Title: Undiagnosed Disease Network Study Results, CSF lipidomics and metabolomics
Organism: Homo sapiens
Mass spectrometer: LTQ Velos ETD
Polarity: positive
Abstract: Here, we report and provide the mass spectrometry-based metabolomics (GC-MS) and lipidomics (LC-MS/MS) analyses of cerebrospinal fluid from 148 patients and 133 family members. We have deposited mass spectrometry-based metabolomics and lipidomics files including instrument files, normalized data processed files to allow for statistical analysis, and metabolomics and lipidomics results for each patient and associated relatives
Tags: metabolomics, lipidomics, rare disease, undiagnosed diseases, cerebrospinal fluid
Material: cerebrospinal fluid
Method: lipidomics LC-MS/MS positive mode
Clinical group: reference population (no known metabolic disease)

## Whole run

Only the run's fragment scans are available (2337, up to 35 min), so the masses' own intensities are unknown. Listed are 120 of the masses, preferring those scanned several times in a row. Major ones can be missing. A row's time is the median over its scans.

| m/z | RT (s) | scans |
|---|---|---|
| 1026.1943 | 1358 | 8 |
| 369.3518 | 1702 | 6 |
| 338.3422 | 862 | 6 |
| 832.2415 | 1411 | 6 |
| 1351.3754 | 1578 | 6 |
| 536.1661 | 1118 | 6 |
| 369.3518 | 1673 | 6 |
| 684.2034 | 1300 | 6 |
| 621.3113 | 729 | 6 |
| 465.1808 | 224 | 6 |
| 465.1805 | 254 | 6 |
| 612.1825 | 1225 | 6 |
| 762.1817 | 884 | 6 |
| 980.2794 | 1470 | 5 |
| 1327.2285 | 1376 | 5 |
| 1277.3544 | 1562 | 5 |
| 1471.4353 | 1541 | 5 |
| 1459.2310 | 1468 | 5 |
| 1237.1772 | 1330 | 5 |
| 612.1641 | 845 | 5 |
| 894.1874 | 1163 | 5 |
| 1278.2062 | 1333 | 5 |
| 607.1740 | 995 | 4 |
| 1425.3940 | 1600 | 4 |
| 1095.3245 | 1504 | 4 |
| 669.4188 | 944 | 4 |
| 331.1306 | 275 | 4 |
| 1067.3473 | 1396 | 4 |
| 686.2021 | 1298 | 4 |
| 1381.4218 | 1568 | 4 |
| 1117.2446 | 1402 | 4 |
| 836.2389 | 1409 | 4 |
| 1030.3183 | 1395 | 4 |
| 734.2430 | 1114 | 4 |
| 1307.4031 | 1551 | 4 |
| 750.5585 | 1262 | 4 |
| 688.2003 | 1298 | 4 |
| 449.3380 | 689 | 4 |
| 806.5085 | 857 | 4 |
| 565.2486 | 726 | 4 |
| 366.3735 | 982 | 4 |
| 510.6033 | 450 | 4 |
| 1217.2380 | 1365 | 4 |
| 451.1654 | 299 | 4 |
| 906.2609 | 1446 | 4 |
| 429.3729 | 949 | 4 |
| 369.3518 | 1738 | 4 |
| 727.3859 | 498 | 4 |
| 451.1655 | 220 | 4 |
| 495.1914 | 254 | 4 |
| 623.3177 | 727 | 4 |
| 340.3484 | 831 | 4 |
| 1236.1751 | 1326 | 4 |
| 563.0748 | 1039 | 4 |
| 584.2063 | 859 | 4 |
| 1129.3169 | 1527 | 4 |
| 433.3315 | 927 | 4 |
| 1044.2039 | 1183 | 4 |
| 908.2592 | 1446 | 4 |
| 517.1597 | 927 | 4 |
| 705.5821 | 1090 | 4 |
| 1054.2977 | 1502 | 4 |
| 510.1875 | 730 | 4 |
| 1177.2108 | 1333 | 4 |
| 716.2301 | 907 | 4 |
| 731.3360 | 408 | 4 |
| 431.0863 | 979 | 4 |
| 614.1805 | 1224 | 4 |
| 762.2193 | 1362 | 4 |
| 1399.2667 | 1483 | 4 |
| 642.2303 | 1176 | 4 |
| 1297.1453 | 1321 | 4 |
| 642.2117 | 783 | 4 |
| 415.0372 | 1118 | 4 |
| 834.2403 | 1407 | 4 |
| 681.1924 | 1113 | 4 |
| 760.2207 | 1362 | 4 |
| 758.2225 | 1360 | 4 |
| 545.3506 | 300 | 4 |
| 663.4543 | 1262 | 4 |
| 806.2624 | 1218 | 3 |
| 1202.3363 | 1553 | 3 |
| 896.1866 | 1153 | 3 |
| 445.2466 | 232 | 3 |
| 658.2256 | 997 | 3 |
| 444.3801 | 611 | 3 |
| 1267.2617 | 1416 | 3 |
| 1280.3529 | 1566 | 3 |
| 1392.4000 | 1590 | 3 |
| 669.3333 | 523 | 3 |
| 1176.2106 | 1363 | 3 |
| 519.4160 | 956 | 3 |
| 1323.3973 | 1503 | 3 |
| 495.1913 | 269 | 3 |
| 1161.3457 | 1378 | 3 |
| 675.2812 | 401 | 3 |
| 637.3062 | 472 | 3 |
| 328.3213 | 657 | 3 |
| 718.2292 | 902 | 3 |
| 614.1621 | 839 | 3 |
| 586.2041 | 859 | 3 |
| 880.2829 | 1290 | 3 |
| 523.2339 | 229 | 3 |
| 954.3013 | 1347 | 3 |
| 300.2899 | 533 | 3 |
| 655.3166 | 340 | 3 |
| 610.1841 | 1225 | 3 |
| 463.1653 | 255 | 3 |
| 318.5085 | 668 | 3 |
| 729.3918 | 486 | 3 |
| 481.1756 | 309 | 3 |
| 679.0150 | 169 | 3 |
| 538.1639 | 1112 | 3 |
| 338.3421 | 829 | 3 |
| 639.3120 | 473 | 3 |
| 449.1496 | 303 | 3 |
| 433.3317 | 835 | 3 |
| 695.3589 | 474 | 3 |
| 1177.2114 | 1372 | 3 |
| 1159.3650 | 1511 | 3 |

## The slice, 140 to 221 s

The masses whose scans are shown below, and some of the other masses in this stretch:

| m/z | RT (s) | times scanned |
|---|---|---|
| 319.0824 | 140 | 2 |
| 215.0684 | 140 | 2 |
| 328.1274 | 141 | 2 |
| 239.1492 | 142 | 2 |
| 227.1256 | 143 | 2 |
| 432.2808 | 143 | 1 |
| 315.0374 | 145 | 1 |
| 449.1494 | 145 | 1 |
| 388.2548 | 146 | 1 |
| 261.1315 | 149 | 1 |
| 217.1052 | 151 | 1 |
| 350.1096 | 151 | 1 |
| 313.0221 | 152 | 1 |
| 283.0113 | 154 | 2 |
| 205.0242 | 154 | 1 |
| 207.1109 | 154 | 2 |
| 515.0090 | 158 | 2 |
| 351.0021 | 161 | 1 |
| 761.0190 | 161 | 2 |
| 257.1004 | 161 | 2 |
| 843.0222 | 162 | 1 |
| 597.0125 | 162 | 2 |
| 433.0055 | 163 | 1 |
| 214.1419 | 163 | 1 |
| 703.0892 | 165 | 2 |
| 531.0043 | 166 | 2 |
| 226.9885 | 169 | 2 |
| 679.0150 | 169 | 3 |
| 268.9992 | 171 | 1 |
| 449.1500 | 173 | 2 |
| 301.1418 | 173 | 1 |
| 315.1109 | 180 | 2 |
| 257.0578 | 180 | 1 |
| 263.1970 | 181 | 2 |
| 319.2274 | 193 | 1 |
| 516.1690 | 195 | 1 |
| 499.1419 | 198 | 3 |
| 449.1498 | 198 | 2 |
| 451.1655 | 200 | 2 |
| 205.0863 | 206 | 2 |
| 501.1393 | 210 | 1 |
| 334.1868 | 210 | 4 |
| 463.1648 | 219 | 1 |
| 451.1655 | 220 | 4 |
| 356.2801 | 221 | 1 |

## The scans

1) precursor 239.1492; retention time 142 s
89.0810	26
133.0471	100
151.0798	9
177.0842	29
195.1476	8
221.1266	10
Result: Ion formula C10H23O6+; adduct and structure open. A better scan would help confirm this. Some main peaks are unassigned, so the spectrum may be mixed.

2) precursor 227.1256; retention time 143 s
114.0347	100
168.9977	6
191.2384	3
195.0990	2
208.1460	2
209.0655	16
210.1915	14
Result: Ion formula probably C8H15N6O2+. Another ion of the same compound would help confirm this.

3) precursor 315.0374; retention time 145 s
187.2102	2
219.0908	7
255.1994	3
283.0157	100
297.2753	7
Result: Ion formula probably C7H18NaO8P2+. A better scan would help confirm this.

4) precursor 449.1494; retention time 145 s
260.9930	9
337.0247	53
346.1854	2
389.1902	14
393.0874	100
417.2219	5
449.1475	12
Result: Losses from the precursor: C4H8 to 393.0874. Tentative formulas, best first: C19H31O8P2+, score 0.38; C20H25N4O6S+, score 0.32; C24H27NaO5P+, score 0.18.

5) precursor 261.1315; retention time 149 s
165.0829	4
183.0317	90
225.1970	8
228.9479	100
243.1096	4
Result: Ion formula C10H22NaO6+; adduct and structure open. Another ion of the same compound would help confirm this. Some main peaks are unassigned, so the spectrum may be mixed.

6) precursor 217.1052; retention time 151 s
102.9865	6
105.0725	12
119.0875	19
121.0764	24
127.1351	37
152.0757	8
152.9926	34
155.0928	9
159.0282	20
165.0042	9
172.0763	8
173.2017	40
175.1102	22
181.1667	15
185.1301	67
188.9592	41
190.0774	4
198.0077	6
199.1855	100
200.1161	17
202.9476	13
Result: Fragments with one fitting formula: 155.0928 C6H11N4O+, 121.0764 C7H9N2+.

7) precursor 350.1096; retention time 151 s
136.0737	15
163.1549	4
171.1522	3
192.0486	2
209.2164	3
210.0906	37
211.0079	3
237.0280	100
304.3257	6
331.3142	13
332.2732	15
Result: No confident match or formula.

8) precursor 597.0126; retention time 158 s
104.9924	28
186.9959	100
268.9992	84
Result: Probably not a sample metabolite as such: salt cluster ion, C14H21O14Na8+.

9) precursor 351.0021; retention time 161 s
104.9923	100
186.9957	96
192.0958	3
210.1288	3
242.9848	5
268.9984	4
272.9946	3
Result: Probably not a sample metabolite as such: salt cluster ion, C8H12O8Na5+.

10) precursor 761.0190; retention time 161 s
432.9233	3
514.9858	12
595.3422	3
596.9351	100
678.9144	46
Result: Probably not a sample metabolite as such: salt cluster ion, C18H27O18Na10+. A better scan would help confirm this.

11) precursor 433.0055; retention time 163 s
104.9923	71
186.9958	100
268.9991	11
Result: Probably not a sample metabolite as such: salt cluster ion, C10H15O10Na6+.

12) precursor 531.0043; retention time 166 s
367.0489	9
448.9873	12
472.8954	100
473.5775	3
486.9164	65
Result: Reads as inorganic or metal-containing ion. A better scan would help confirm this.

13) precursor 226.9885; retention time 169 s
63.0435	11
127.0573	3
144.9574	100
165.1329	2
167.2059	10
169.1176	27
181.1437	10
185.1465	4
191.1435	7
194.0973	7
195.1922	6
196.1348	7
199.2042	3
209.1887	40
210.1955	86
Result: Probably not a sample metabolite as such: salt cluster ion, C4H7O5Na4+. A better scan would help confirm this.

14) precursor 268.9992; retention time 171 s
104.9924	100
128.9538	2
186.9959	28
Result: Probably not a sample metabolite as such: salt cluster ion, C6H9O6Na4+.

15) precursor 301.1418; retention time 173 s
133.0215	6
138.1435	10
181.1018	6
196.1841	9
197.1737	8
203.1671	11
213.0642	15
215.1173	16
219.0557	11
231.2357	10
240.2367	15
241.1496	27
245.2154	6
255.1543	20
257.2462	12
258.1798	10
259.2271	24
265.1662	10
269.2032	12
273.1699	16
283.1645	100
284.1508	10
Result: Ion formula probably C16H22NaO4+. A better scan would help confirm this.

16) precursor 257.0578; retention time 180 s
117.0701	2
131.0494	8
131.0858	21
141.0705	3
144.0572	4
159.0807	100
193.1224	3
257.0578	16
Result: Losses from the precursor: H3PO4 to 159.0807. Tentative formulas, best first: C11H14O5P+, score 0.59; C12H14ClO4+, score 0.32; C13H14KO3+, score 0.09. If right, neutral C11H13O5P, [M+H]+. If C11H14O5P+: assigned product ions: 159.0807 C11H11O+, 131.0858 C10H11+, 131.0494 C9H7O+.

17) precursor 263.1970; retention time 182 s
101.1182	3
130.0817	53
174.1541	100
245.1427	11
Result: Ion formula C12H27N2O4+; adduct and structure open. A better scan would help confirm this. Some main peaks are unassigned, so the spectrum may be mixed.

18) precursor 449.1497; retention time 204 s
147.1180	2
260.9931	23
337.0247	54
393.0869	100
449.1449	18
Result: Losses from the precursor: C4H8 to 393.0869.

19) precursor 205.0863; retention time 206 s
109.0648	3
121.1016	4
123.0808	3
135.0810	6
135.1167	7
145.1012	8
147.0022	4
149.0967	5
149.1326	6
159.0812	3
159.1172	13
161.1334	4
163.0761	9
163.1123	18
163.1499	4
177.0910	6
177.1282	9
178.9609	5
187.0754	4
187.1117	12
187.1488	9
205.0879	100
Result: Ion formula probably C12H13O3+. A better scan would help confirm this.

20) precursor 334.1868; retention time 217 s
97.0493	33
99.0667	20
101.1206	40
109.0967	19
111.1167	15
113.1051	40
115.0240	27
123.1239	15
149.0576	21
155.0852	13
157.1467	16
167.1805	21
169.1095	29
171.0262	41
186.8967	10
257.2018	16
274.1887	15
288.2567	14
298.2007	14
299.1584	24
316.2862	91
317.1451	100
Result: Ion formula C15H28NO7+; adduct and structure open. A better scan would help confirm this.

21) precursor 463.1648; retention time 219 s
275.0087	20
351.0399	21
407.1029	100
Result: Losses from the precursor: C4H8 to 407.1029. Tentative formulas, best first: C20H33O8P2+, score 0.37.

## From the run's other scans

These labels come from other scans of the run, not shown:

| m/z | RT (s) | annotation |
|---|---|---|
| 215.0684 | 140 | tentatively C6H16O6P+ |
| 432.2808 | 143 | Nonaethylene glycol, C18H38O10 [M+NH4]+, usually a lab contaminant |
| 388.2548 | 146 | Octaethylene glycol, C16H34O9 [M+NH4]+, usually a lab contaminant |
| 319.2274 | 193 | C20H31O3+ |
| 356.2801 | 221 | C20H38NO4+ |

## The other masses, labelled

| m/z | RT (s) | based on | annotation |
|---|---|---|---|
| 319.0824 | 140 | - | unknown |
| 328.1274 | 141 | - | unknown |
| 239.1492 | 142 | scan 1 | probably C10H23O6+ (the spectrum may be mixed) |
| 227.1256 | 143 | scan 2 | tentatively C8H15N6O2+ |
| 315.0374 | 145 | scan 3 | tentatively C7H18NaO8P2+ |
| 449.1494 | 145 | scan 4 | unknown |
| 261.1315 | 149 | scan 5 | probably C10H22NaO6+ (the spectrum may be mixed) |
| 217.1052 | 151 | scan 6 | unknown |
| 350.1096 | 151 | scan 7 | unknown |
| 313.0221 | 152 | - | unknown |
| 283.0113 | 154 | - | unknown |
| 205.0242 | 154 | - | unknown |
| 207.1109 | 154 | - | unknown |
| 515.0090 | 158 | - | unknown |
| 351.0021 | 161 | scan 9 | probably a salt cluster ion |
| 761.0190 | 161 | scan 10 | probably a salt cluster ion |
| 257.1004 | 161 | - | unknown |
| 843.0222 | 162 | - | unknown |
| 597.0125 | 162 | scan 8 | probably a salt cluster ion |
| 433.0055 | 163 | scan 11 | probably a salt cluster ion |
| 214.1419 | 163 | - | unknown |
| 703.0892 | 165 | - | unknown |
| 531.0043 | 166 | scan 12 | probably an inorganic or metal-containing ion |
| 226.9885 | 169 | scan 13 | probably a salt cluster ion |
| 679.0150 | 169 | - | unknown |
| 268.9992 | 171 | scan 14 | probably a salt cluster ion |
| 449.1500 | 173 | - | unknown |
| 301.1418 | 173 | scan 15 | tentatively C16H22NaO4+ |
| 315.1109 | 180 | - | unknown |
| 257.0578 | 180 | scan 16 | unknown |
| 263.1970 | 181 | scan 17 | probably C12H27N2O4+ (the spectrum may be mixed) |
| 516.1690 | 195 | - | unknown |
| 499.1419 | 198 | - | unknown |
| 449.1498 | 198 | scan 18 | unknown |
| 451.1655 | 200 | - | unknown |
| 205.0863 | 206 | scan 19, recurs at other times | tentatively C12H13O3+ (perhaps background, or a peak's tail) |
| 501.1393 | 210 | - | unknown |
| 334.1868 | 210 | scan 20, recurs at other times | probably C15H28NO7+ (perhaps background, or a peak's tail) |
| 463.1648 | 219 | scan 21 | unknown |
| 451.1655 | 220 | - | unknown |